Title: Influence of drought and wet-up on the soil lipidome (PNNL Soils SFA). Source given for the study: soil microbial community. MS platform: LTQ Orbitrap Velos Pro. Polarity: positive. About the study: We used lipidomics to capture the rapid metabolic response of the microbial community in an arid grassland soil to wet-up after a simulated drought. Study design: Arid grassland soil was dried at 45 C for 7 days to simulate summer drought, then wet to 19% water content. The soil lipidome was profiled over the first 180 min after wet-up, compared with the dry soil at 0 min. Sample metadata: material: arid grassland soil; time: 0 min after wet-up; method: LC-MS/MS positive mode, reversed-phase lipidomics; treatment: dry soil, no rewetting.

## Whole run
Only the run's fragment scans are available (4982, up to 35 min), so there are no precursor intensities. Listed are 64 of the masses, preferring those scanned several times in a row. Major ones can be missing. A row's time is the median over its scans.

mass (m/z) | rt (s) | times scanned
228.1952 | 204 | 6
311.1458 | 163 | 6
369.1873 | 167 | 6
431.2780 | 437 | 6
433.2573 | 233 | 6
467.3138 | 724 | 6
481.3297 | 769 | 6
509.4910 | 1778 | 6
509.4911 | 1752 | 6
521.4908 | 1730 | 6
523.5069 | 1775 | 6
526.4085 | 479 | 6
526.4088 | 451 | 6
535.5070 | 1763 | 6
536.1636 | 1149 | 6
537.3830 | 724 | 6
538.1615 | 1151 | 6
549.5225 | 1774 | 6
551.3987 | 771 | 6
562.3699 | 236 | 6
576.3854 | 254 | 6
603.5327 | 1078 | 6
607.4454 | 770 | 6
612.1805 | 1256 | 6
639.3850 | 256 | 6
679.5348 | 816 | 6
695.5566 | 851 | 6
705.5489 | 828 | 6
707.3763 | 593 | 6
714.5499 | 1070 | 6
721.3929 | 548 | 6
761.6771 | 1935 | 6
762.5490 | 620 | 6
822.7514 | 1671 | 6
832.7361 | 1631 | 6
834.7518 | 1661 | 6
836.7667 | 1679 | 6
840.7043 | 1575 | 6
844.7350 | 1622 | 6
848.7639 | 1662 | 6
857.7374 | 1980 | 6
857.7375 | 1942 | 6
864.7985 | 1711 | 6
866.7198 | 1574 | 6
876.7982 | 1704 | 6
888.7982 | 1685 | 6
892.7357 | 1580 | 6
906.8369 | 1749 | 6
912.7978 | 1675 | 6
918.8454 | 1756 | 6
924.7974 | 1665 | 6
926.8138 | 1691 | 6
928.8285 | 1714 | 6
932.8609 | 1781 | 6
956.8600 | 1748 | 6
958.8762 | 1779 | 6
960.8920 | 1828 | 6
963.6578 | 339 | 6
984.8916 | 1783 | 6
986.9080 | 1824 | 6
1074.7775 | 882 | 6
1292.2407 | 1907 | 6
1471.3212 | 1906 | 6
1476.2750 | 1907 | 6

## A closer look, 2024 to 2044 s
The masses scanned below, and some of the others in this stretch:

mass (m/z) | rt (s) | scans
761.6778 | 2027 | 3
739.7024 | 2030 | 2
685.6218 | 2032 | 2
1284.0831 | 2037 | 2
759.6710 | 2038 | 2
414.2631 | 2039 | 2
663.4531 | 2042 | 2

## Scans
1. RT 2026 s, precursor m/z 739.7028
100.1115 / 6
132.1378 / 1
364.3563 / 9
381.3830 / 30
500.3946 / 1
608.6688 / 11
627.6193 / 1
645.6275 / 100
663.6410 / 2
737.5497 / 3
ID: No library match. Formula candidates: C49H91N2O2+, score 0.61. Assuming C49H91N2O2+: assigned ions: 645.6275 C42H81N2O2+, 608.6688 C41H86NO+, 381.3830 C24H49N2O+, 364.3563 C24H46NO+, 100.1115 C6H14N+.

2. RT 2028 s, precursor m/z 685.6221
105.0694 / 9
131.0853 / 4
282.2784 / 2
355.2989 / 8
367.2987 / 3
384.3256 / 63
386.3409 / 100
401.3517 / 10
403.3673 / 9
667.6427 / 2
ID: Best ion formula, uncertain: C44H81N2O3+. (p = 0.67).
Assigned peaks: 105.0694 C8H9+ | 355.2989 C25H39O+ | 384.3256 C26H42NO+ | 386.3409 C26H44NO+ | 401.3517 C26H45N2O+ | 403.3673 C26H47N2O+
Candidates for C44H80N2O3 [M+H]+, with the chance of each: CCCCCCCCCCCCCCCCCC(=O)NCc1cccc(CNC(=O)CCCCCCCCCCC(O)CCCCCC)c1 (0.15) | CCCCCCCCCCCCCCCCCC(=O)NCc1ccc(CNC(=O)CCCCCCCCCCC(O)CCCCCC)cc1 (in silico) (0.04) | not listed (0.81)

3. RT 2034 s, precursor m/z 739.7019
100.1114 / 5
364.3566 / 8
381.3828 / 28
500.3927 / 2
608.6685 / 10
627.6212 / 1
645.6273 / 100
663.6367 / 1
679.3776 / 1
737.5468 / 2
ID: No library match. Formula candidates: C49H91N2O2+, score 0.43. Small ions: 100.1114 C6H14N+.

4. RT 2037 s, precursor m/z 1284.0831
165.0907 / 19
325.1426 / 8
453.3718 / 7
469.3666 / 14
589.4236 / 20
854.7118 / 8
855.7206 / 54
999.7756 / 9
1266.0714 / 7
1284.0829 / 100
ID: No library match. Formula: undetermined. Mass differences fit H2O to 1266.0714. Small ions: 165.0907 C10H13O2+.

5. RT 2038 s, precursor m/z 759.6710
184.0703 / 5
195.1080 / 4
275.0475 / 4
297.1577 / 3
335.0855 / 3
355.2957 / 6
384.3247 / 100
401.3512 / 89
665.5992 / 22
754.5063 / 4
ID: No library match. Formula candidates: C44H92N2O5P+, score 0.29.

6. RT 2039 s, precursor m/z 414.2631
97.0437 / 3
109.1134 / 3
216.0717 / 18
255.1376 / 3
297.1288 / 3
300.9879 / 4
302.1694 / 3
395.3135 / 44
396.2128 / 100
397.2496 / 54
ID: Ion formula C25H36NO4+; adduct and structure open. A better scan would help confirm this. Some main peaks are unassigned, so the spectrum may be mixed.

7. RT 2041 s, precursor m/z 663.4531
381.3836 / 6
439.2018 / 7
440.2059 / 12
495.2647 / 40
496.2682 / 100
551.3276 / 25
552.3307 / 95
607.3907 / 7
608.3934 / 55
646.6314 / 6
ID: Ion formula C42H64O4P+; adduct and structure open. Some main peaks are unassigned, so the spectrum may be mixed.

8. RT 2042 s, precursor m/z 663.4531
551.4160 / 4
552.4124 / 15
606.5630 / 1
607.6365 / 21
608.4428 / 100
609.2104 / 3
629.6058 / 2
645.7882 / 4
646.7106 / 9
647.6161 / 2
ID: Ion formula C42H64O4P+; adduct and structure open. A better scan would help confirm this. Some main peaks are unassigned, so the spectrum may be mixed.

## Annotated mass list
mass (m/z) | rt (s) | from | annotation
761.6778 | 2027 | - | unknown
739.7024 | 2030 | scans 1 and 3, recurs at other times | unknown (perhaps background, or a peak's tail)
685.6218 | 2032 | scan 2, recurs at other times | tentatively C44H81N2O3+ (perhaps background, or a peak's tail)
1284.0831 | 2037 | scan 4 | unknown
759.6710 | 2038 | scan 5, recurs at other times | unknown (perhaps background, or a peak's tail)
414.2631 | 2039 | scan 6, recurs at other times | probably C25H36NO4+ (the spectrum may be mixed) (perhaps background, or a peak's tail)
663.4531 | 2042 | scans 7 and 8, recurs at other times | probably C42H64O4P+ (the spectrum may be mixed) (perhaps background, or a peak's tail)